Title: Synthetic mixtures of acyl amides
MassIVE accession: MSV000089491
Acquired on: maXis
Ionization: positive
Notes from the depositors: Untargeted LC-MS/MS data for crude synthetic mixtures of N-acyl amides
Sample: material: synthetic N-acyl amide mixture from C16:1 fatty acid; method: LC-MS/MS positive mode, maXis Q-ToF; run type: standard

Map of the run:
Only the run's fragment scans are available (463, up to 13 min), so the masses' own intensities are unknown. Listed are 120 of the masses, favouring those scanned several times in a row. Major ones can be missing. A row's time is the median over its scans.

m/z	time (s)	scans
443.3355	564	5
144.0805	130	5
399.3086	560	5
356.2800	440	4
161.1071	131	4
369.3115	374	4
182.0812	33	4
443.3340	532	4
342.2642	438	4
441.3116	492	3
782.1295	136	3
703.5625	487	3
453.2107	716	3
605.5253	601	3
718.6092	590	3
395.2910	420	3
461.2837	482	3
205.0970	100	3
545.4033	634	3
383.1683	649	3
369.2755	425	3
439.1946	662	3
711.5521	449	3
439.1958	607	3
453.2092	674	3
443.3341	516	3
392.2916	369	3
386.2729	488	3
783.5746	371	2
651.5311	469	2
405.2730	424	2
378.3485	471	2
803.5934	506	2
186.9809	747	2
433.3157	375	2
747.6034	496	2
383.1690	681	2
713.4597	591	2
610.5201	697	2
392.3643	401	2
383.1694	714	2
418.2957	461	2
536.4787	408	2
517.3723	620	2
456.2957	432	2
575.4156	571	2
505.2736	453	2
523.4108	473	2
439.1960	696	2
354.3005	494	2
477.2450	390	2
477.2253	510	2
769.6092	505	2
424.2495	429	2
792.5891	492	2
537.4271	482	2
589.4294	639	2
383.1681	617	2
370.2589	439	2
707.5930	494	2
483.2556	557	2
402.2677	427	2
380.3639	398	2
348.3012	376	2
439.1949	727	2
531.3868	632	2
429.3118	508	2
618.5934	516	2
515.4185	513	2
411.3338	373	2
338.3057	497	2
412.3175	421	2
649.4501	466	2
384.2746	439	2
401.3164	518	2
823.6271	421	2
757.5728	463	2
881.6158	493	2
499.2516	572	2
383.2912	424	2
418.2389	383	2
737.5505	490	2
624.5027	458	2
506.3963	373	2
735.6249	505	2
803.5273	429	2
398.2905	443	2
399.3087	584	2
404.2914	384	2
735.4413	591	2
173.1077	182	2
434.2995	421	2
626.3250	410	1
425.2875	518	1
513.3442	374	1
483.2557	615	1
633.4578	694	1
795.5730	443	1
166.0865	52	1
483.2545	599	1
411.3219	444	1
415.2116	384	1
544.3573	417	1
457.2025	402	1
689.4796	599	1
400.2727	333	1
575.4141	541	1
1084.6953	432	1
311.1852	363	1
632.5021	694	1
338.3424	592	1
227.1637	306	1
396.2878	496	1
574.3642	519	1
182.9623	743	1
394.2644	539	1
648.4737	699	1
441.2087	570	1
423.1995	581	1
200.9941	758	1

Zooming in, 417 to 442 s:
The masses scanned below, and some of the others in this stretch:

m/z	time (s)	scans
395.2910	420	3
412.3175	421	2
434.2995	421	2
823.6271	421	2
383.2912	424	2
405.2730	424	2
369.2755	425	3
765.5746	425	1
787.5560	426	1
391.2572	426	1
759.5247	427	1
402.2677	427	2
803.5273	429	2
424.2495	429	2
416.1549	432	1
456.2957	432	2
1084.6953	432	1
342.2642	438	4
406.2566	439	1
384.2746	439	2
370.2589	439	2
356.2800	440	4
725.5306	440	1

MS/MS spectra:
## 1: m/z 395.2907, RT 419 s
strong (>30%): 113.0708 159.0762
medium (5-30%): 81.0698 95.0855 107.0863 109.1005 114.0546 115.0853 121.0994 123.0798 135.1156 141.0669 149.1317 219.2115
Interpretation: Ion formula C22H39N2O4+; adduct and structure open. Another ion of the same compound would help confirm this. Estimated probability 0.94.
Peak assignments:
81.0698 = C6H9+
95.0855 = C7H11+
107.0863 = C8H11+
109.1005 = C8H13+
113.0708 = C5H9N2O+
114.0546 = C5H8NO2+
123.0798 = C8H11O+
135.1156 = C10H15+
149.1317 = C11H17+
159.0762 = C6H11N2O3+

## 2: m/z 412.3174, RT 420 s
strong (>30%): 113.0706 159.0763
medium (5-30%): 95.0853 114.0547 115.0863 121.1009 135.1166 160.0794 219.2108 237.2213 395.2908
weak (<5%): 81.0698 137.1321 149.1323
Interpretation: Tentatively the lipid FA 16:1 amide of citrulline (C22H41N3O4, [M+H]+). Estimated probability 0.68.
Peak assignments:
95.0853 = C7H11+
113.0706 = C5H9N2O+
114.0547 = C5H8NO2+
115.0863 = C5H11N2O+
121.1009 = C9H13+
135.1166 = C10H15+
149.1323 = C11H17+
159.0763 = C6H11N2O3+
219.2108 = C16H27+
237.2213 = C16H29O+
395.2908 = C22H39N2O4+ (NH3 lost)

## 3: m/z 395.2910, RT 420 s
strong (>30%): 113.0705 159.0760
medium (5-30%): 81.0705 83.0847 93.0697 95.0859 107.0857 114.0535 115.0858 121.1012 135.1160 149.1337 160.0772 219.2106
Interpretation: Comes out with scan 2, and the two masses fit one molecule, C22H41N3O4, as [M+H]+ there and [M+H-NH3]+ here. That would make the ion C22H39N2O4+.
Peak assignments:
81.0705 = C6H9+
83.0847 = C6H11+
93.0697 = C7H9+
95.0859 = C7H11+
107.0857 = C8H11+
113.0705 = C5H9N2O+
115.0858 = C5H11N2O+
121.1012 = C9H13+
135.1160 = C10H15+
159.0760 = C6H11N2O3+
219.2106 = C16H27+

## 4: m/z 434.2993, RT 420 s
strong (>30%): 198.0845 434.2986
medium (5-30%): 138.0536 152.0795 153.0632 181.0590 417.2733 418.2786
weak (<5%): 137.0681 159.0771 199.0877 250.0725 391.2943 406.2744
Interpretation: Elutes with scan 2, and together they fit one molecule, C22H41N3O4, as [M+H]+ there and [M+Na]+ here. Likely the lipid FA 16:1 amide of citrulline (C22H41N3O4, [M+Na]+). Estimated probability 0.70.
Peak assignments:
137.0681 = C5H10N2NaO+
152.0795 = C5H11N3NaO+
153.0632 = C5H10N2NaO2+
159.0771 = C9H12NaO+
198.0845 = C6H13N3NaO3+
434.2986 = C22H41N3NaO4+ (precursor)

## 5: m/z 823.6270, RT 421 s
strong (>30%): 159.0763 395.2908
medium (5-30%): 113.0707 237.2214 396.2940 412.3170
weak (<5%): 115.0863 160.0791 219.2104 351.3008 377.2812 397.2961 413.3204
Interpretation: Appears at about the same time as scan 2, and together they fit one molecule, C22H41N3O4, as [M+H]+ there and [2M+H]+ here. Tentatively the lipid FA 16:1 amide of citrulline (C22H41N3O4, [2M+H]+). Another ion of the same compound would help confirm this. Estimated probability 0.59.
Peak assignments:
113.0707 = C5H9N2O+
159.0763 = C6H11N2O3+
237.2214 = C16H29O+
412.3170 = C22H42N3O4+

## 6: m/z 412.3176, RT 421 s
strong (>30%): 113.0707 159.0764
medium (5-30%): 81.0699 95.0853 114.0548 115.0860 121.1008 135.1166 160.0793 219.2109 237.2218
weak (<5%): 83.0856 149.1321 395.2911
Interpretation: Appears at about the same time as scan 4, and together they fit one molecule, C22H41N3O4, as [M+Na]+ there and [M+H]+ here. Tentatively the lipid FA 16:1 amide of citrulline (C22H41N3O4, [M+H]+). Estimated probability 0.68.
Peak assignments:
81.0699 = C6H9+
83.0856 = C6H11+
95.0853 = C7H11+
113.0707 = C5H9N2O+
114.0548 = C5H8NO2+
115.0860 = C5H11N2O+
121.1008 = C9H13+
135.1166 = C10H15+
149.1321 = C11H17+
159.0764 = C6H11N2O3+
219.2109 = C16H27+
395.2911 = C22H39N2O4+ (NH3 lost)

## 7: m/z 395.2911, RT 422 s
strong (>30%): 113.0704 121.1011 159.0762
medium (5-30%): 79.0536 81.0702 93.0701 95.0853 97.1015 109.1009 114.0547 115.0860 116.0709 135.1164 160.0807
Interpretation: Appears at about the same time as scan 2, and the two masses fit one molecule, C22H41N3O4, as [M+H]+ there and [M+H-NH3]+ here. So this ion is probably C22H39N2O4+.
Peak assignments:
79.0536 = C6H7+
81.0702 = C6H9+
93.0701 = C7H9+
95.0853 = C7H11+
97.1015 = C7H13+
109.1009 = C8H13+
113.0704 = C5H9N2O+
114.0547 = C5H8NO2+
115.0860 = C5H11N2O+
116.0709 = C5H10NO2+
121.1011 = C9H13+
135.1164 = C10H15+
159.0762 = C6H11N2O3+

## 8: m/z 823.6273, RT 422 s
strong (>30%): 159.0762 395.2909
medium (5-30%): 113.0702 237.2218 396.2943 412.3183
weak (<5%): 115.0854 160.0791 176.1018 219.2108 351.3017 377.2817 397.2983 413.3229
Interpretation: Elutes with scan 2, and the two masses fit one molecule, C22H41N3O4, as [M+H]+ there and [2M+H]+ here. Tentatively the lipid FA 16:1 amide of citrulline (C22H41N3O4, [2M+H]+). Another ion of the same compound would help confirm this. Estimated probability 0.58.
Peak assignments:
113.0702 = C5H9N2O+
159.0762 = C6H11N2O3+
237.2218 = C16H29O+

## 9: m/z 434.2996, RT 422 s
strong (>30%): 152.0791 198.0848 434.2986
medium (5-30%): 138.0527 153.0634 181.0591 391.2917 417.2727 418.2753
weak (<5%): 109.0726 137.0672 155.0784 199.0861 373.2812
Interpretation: Elutes with scan 2, and the two masses fit one molecule, C22H41N3O4, as [M+H]+ there and [M+Na]+ here. Likely the lipid FA 16:1 amide of citrulline (C22H41N3O4, [M+Na]+). Estimated probability 0.71.
Peak assignments:
109.0726 = C4H10N2Na+
138.0527 = C5H9NNaO2+
152.0791 = C5H11N3NaO+
153.0634 = C5H10N2NaO2+
155.0784 = C5H12N2NaO2+
198.0848 = C6H13N3NaO3+
373.2812 = C21H38N2NaO2+ (CH3NO2 lost)
391.2917 = C21H40N2NaO3+ (HNCO lost)
417.2727 = C22H38N2NaO4+ (NH3 lost)
434.2986 = C22H41N3NaO4+ (precursor)

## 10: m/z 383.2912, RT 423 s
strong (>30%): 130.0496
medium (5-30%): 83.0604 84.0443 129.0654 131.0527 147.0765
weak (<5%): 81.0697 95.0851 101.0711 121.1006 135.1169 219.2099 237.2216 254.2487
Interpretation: C21H38N2O4, seen as [M+H]+: FA 16:1 amide of glutamine. Compound class: N-acyl amide.
Peak assignments:
81.0697 = C6H9+
83.0604 = C4H7N2+
84.0443 = C4H6NO+
95.0851 = C7H11+
101.0711 = C4H9N2O+
121.1006 = C9H13+
129.0654 = C5H9N2O2+
130.0496 = C5H8NO3+
135.1169 = C10H15+
147.0765 = C5H11N2O3+
219.2099 = C16H27+
237.2216 = C16H29O+

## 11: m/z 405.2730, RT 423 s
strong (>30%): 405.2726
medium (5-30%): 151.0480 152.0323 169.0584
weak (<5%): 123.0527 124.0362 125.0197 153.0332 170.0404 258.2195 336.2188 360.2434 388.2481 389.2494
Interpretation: Comes out with scan 10, and together they fit one molecule, C21H38N2O4, as [M+H]+ there and [M+Na]+ here. So this ion is probably C21H38N2NaO4+.
Peak assignments:
123.0527 = C4H8N2NaO+
124.0362 = C4H7NNaO2+
125.0197 = C4H6NaO3+
151.0480 = C5H8N2NaO2+
152.0323 = C5H7NNaO3+
169.0584 = C5H10N2NaO3+
258.2195 = C16H29NNa+
405.2726 = C21H38N2NaO4+ (precursor)

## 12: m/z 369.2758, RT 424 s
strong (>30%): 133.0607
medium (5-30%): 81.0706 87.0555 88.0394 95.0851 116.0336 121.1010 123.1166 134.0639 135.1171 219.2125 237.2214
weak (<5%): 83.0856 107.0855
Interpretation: Ion C20H37N2O4+, likely [M+H]+ of C20H36N2O4; structure open. Estimated probability 0.95. Class: Carboxylic acids and derivatives.
Peak assignments:
81.0706 = C6H9+
87.0555 = C3H7N2O+
88.0394 = C3H6NO2+
95.0851 = C7H11+
107.0855 = C8H11+
116.0336 = C4H6NO3+
121.1010 = C9H13+
123.1166 = C9H15+
133.0607 = C4H9N2O3+
135.1171 = C10H15+
237.2214 = C16H29O+

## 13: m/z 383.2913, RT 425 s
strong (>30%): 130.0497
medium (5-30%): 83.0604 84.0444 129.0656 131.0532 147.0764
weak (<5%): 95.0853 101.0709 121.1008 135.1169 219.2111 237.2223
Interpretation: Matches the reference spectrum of FA 16:1 amide of glutamine: C21H38N2O4, ion [M+H]+. Compound class: N-acyl amide.
Peak assignments:
83.0604 = C4H7N2+
84.0444 = C4H6NO+
95.0853 = C7H11+
101.0709 = C4H9N2O+
121.1008 = C9H13+
129.0656 = C5H9N2O2+
130.0497 = C5H8NO3+
135.1169 = C10H15+
147.0764 = C5H11N2O3+
219.2111 = C16H27+

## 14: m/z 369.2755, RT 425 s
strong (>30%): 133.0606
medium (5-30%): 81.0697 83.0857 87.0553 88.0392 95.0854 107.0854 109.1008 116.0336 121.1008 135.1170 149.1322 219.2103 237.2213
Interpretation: Ion C20H37N2O4+, likely [M+H]+ of C20H36N2O4; structure open. Estimated probability 0.96. Class: Carboxylic acids and derivatives.
Peak assignments:
81.0697 = C6H9+
83.0857 = C6H11+
87.0553 = C3H7N2O+
88.0392 = C3H6NO2+
95.0854 = C7H11+
107.0854 = C8H11+
109.1008 = C8H13+
116.0336 = C4H6NO3+
121.1008 = C9H13+
133.0606 = C4H9N2O3+
135.1170 = C10H15+
149.1322 = C11H17+
219.2103 = C16H27+
237.2213 = C16H29O+

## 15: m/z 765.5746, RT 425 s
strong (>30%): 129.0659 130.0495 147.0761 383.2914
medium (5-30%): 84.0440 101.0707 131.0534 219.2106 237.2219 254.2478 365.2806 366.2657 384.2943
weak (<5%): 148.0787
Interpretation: Elutes with scan 10, and the two masses fit one molecule, C21H38N2O4, as [M+H]+ there and [2M+H]+ here. Tentatively the lipid FA 16:1 amide of glutamine (C21H38N2O4, [2M+H]+). Another ion of the same compound would help confirm this. Estimated probability 0.62.
Peak assignments:
84.0440 = C4H6NO+
101.0707 = C4H9N2O+
129.0659 = C5H9N2O2+
130.0495 = C5H8NO3+
147.0761 = C5H11N2O3+
219.2106 = C16H27+
254.2478 = C16H32NO+
366.2657 = C24H34N2O+•
383.2914 = C24H37N3O+•

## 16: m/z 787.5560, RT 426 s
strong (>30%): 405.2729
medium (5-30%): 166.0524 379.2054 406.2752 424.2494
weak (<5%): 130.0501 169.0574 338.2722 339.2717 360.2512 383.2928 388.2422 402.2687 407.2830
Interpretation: Comes out with scan 10, and together they fit one molecule, C21H38N2O4, as [M+H]+ there and [2M+Na]+ here. Tentatively the lipid FA 16:1 amide of glutamine (C21H38N2O4, [2M+Na]+). Another ion of the same compound would help confirm this. Estimated probability 0.70.
Peak assignments:
130.0501 = C5H8NO3+
424.2494 = C29H32N2O+•

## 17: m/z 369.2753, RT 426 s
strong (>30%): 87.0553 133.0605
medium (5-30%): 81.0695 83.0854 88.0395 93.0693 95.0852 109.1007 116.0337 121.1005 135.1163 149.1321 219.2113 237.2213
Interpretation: Tentatively the lipid FA 16:1 amide of asparagine (C20H36N2O4, [M+H]+). Estimated probability 0.69.
Peak assignments:
81.0695 = C6H9+
83.0854 = C6H11+
87.0553 = C3H7N2O+
88.0395 = C3H6NO2+
93.0693 = C7H9+
95.0852 = C7H11+
109.1007 = C8H13+
116.0337 = C4H6NO3+
121.1005 = C9H13+
133.0605 = C4H9N2O3+
135.1163 = C10H15+
149.1321 = C11H17+
237.2213 = C16H29O+

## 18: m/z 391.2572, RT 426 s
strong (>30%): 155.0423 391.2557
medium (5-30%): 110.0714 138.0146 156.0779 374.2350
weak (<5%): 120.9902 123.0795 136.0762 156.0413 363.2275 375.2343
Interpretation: Comes out with scan 17, and together they fit one molecule, C20H36N2O4, as [M+H]+ there and [M+Na]+ here. That would make the ion C20H36N2NaO4+.
Peak assignments:
123.0795 = C8H11O+
136.0762 = C8H10NO+
155.0423 = C4H8N2NaO3+
156.0779 = C9H11NNa+
391.2557 = C20H36N2NaO4+ (precursor)

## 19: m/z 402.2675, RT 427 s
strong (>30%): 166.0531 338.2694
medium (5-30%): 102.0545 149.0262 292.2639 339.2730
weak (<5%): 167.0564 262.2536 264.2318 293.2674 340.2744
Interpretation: Ion formula C21H40NO4S+; adduct and structure open. Estimated probability 1.00. Class: Carboxylic acids and derivatives.
Peak assignments:
102.0545 = C4H8NO2+
149.0262 = C5H9O3S+
166.0531 = C5H12NO3S+
292.2639 = C19H34NO+
338.2694 = C20H36NO3+ (CH4OS lost)

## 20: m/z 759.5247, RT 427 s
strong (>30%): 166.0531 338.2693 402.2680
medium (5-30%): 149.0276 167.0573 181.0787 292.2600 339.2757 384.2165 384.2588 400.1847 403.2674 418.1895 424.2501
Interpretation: Tentatively the lipid FA 16:1 amide of asparagine (C20H36N2O4, [2M+Na]+). Another ion of the same compound would help confirm this. Estimated probability 0.67.
Peak assignments:
166.0531 = C11H6N2+•
338.2693 = C20H36NO3+
384.2165 = C23H30NO4+
384.2588 = C17H38NO8+

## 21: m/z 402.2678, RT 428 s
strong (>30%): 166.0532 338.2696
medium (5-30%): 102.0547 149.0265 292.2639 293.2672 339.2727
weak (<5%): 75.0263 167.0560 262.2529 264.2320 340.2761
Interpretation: Ion formula C21H40NO4S+; adduct and structure open. Estimated probability 1.00. Class: Carboxylic acids and derivatives.
Peak assignments:
102.0547 = C4H8NO2+
149.0265 = C5H9O3S+
166.0532 = C5H12NO3S+
292.2639 = C19H34NO+
338.2696 = C20H36NO3+ (CH4OS lost)

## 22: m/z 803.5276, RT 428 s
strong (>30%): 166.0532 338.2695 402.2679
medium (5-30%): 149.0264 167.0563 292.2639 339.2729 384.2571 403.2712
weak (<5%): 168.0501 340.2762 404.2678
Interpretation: Ion C42H79N2O8S2+, likely [2M+H]+ of C21H39NO4S; structure open. Another ion of the same compound would help confirm this. Estimated probability 0.82.
Peak assignments:
149.0264 = C5H9O3S+
166.0532 = C5H12NO3S+
292.2639 = C19H34NO+
338.2695 = C20H36NO3+
402.2679 = C21H40NO4S+

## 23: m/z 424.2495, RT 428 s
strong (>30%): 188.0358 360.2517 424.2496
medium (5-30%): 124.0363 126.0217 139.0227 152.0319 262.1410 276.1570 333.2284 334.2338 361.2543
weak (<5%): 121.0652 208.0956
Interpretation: Comes out with scan 22, and together they fit one molecule, C21H39NO4S, as [2M+H]+ there and [M+Na]+ here. That would make the ion C21H39NNaO4S+.

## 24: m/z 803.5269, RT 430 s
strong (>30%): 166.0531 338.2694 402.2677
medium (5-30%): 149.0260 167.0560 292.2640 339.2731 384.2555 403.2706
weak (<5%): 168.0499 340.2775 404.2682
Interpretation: Ion C42H79N2O8S2+, likely [2M+H]+ of C21H39NO4S; structure open. Another ion of the same compound would help confirm this. Estimated probability 0.70.
Peak assignments:
149.0260 = C5H9O3S+
166.0531 = C5H12NO3S+
292.2640 = C19H34NO+
338.2694 = C20H36NO3+
384.2555 = C21H38NO3S+
402.2677 = C21H40NO4S+

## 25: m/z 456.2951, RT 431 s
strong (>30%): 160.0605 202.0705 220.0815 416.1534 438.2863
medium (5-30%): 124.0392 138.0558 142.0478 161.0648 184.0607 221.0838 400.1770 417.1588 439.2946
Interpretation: By mass alone: 124.0392 C6H6NO2+.

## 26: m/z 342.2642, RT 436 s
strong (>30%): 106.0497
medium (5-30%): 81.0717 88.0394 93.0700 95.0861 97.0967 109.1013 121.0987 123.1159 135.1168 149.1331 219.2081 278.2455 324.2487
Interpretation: Ion formula C19H36NO4+; adduct and structure open. Estimated probability 1.00. Class: Carboxylic acids and derivatives.
Peak assignments:
88.0394 = C3H6NO2+
93.0700 = C7H9+
95.0861 = C7H11+
106.0497 = C3H8NO3+
109.1013 = C8H13+
123.1159 = C9H15+
135.1168 = C10H15+
149.1331 = C11H17+

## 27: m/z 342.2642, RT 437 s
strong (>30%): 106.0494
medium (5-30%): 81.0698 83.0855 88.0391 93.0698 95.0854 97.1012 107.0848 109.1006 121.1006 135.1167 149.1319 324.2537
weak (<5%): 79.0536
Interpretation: Ion formula C19H36NO4+; adduct and structure open. Estimated probability 1.00. Class: Carboxylic acids and derivatives.
Peak assignments:
79.0536 = C6H7+
81.0698 = C6H9+
83.0855 = C6H11+
88.0391 = C3H6NO2+
93.0698 = C7H9+
95.0854 = C7H11+
97.1012 = C7H13+
106.0494 = C3H8NO3+
107.0848 = C8H11+
109.1006 = C8H13+
121.1006 = C9H13+
135.1167 = C10H15+
149.1319 = C11H17+
324.2537 = C19H34NO3+ (H2O lost)

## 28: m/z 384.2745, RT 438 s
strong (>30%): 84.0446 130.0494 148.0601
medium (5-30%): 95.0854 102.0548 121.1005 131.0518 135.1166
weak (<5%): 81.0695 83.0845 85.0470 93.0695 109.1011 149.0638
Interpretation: Tentatively the lipid FA 16:1 amide of glutamic acid (C21H37NO5, [M+H]+). Estimated probability 0.62.
Peak assignments:
81.0695 = C6H9+
84.0446 = C4H6NO+
95.0854 = C7H11+
102.0548 = C4H8NO2+
121.1005 = C9H13+
130.0494 = C5H8NO3+
135.1166 = C10H15+
148.0601 = C5H10NO4+

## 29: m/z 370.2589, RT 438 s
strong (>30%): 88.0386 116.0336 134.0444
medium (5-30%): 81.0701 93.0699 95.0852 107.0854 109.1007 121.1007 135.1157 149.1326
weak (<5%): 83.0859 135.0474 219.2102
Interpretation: Ion C20H36NO5+, likely [M+H]+ of C20H35NO5; structure open. Estimated probability 0.98. Class: Carboxylic acids and derivatives.
Peak assignments:
81.0701 = C6H9+
88.0386 = C3H6NO2+
93.0699 = C7H9+
95.0852 = C7H11+
107.0854 = C8H11+
109.1007 = C8H13+
116.0336 = C4H6NO3+
121.1007 = C9H13+
134.0444 = C4H8NO4+
135.1157 = C10H15+
149.1326 = C11H17+
219.2102 = C16H27+

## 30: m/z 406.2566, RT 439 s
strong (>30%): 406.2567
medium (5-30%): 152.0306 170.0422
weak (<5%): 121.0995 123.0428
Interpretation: Appears at about the same time as scan 28, and together they fit one molecule, C21H37NO5, as [M+H]+ there and [M+Na]+ here. Tentatively the lipid FA 16:1 amide of glutamic acid (C21H37NO5, [M+Na]+). Estimated probability 0.52.
Peak assignments:
123.0428 = C7H7O2+
152.0306 = C5H7NNaO3+
170.0422 = C5H9NNaO4+
406.2567 = C21H37NNaO5+ (precursor)

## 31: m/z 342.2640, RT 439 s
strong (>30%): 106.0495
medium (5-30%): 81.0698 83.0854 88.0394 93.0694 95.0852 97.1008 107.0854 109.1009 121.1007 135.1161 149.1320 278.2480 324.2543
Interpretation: Ion formula C19H36NO4+; adduct and structure open. Estimated probability 1.00. Class: Carboxylic acids and derivatives.
Peak assignments:
81.0698 = C6H9+
83.0854 = C6H11+
88.0394 = C3H6NO2+
93.0694 = C7H9+
95.0852 = C7H11+
97.1008 = C7H13+
106.0495 = C3H8NO3+
107.0854 = C8H11+
109.1009 = C8H13+
121.1007 = C9H13+
135.1161 = C10H15+
149.1320 = C11H17+
278.2480 = C18H32NO+ (CH2O2 + H2O lost)

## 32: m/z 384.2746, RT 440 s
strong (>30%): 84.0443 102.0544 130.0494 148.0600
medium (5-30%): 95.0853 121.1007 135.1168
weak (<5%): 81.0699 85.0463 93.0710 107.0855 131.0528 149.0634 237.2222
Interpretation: FA 16:1 amide of glutamic acid, C21H37NO5, [M+H]+ (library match). Belongs to N-acyl amide.
Peak assignments:
81.0699 = C6H9+
84.0443 = C4H6NO+
95.0853 = C7H11+
102.0544 = C4H8NO2+
107.0855 = C8H11+
121.1007 = C9H13+
130.0494 = C5H8NO3+
135.1168 = C10H15+
148.0600 = C5H10NO4+

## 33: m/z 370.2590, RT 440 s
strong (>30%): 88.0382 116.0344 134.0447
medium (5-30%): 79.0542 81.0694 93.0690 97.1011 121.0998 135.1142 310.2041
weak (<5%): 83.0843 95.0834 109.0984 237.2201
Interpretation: Ion C20H36NO5+, likely [M+H]+ of C20H35NO5; structure open. Estimated probability 0.97. Class: Carboxylic acids and derivatives.
Peak assignments:
79.0542 = C6H7+
81.0694 = C6H9+
88.0382 = C3H6NO2+
93.0690 = C7H9+
97.1011 = C7H13+
116.0344 = C4H6NO3+
134.0447 = C4H8NO4+
237.2201 = C16H29O+

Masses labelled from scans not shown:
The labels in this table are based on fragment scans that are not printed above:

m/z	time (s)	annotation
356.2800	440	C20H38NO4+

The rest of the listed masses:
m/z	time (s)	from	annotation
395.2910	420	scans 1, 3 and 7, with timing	probably [M+H-NH3]+ of the molecule that gives 823.6271 (tentatively FA 16:1 amide of citrulline)
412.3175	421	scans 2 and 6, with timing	probably [M+H]+ of the molecule that gives 434.2995 (likely FA 16:1 amide of citrulline)
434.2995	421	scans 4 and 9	likely FA 16:1 amide of citrulline, C22H41N3O4 [M+Na]+
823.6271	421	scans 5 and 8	tentatively FA 16:1 amide of citrulline, C22H41N3O4 [2M+H]+
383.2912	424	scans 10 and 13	putatively FA 16:1 amide of glutamine, C21H38N2O4 [M+H]+
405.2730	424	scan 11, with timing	probably [M+Na]+ of the molecule that gives 383.2912 (putatively FA 16:1 amide of glutamine)
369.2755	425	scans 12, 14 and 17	tentatively FA 16:1 amide of asparagine, C20H36N2O4 [M+H]+
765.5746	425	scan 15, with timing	probably [2M+H]+ of the molecule that gives 383.2912 (putatively FA 16:1 amide of glutamine)
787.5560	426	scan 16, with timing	probably [2M+Na]+ of the molecule that gives 383.2912 (putatively FA 16:1 amide of glutamine)
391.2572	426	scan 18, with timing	probably [M+Na]+ of the molecule that gives 369.2755 (tentatively FA 16:1 amide of asparagine)
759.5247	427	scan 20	tentatively FA 16:1 amide of asparagine, C20H36N2O4 [2M+Na]+
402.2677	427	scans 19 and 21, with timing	probably [M+H]+ of the molecule that gives 424.2495 (C21H39NO4S)
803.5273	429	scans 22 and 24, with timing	probably [2M+H]+ of the molecule that gives 424.2495 (C21H39NO4S)
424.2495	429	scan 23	probably C21H39NO4S [M+Na]+
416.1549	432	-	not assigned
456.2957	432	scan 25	not assigned
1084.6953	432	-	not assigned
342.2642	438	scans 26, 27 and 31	C19H36NO4+
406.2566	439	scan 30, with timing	probably [M+Na]+ of the molecule that gives 384.2746 (putatively FA 16:1 amide of glutamic acid)
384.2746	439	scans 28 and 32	putatively FA 16:1 amide of glutamic acid, C21H37NO5 [M+H]+
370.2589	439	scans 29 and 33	probably C20H35NO5 [M+H]+
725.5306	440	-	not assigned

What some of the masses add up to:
- At 421 s, 2 masses probably come from one molecule, likely FA 16:1 amide of citrulline (C22H41N3O4): 434.2995 [M+Na]+ and 412.3175 [M+H]+.
- At 421 s, 2 masses probably come from one molecule, tentatively FA 16:1 amide of citrulline (C22H41N3O4): 823.6271 [2M+H]+ and 395.2910 [M+H-NH3]+.
- At 424 s, 4 masses probably come from one molecule, putatively FA 16:1 amide of glutamine (C21H38N2O4): 383.2912 [M+H]+, 405.2730 [M+Na]+, 765.5746 [2M+H]+ and 787.5560 [2M+Na]+.
- At 425 s, 2 masses probably come from one molecule, tentatively FA 16:1 amide of asparagine (C20H36N2O4): 369.2755 [M+H]+ and 391.2572 [M+Na]+.
- At 429 s, 3 masses probably come from one molecule, C21H39NO4S: 424.2495 [M+Na]+, 402.2677 [M+H]+ and 803.5273 [2M+H]+.
- At 439 s, 2 masses probably come from one molecule, putatively FA 16:1 amide of glutamic acid (C21H37NO5): 384.2746 [M+H]+ and 406.2566 [M+Na]+.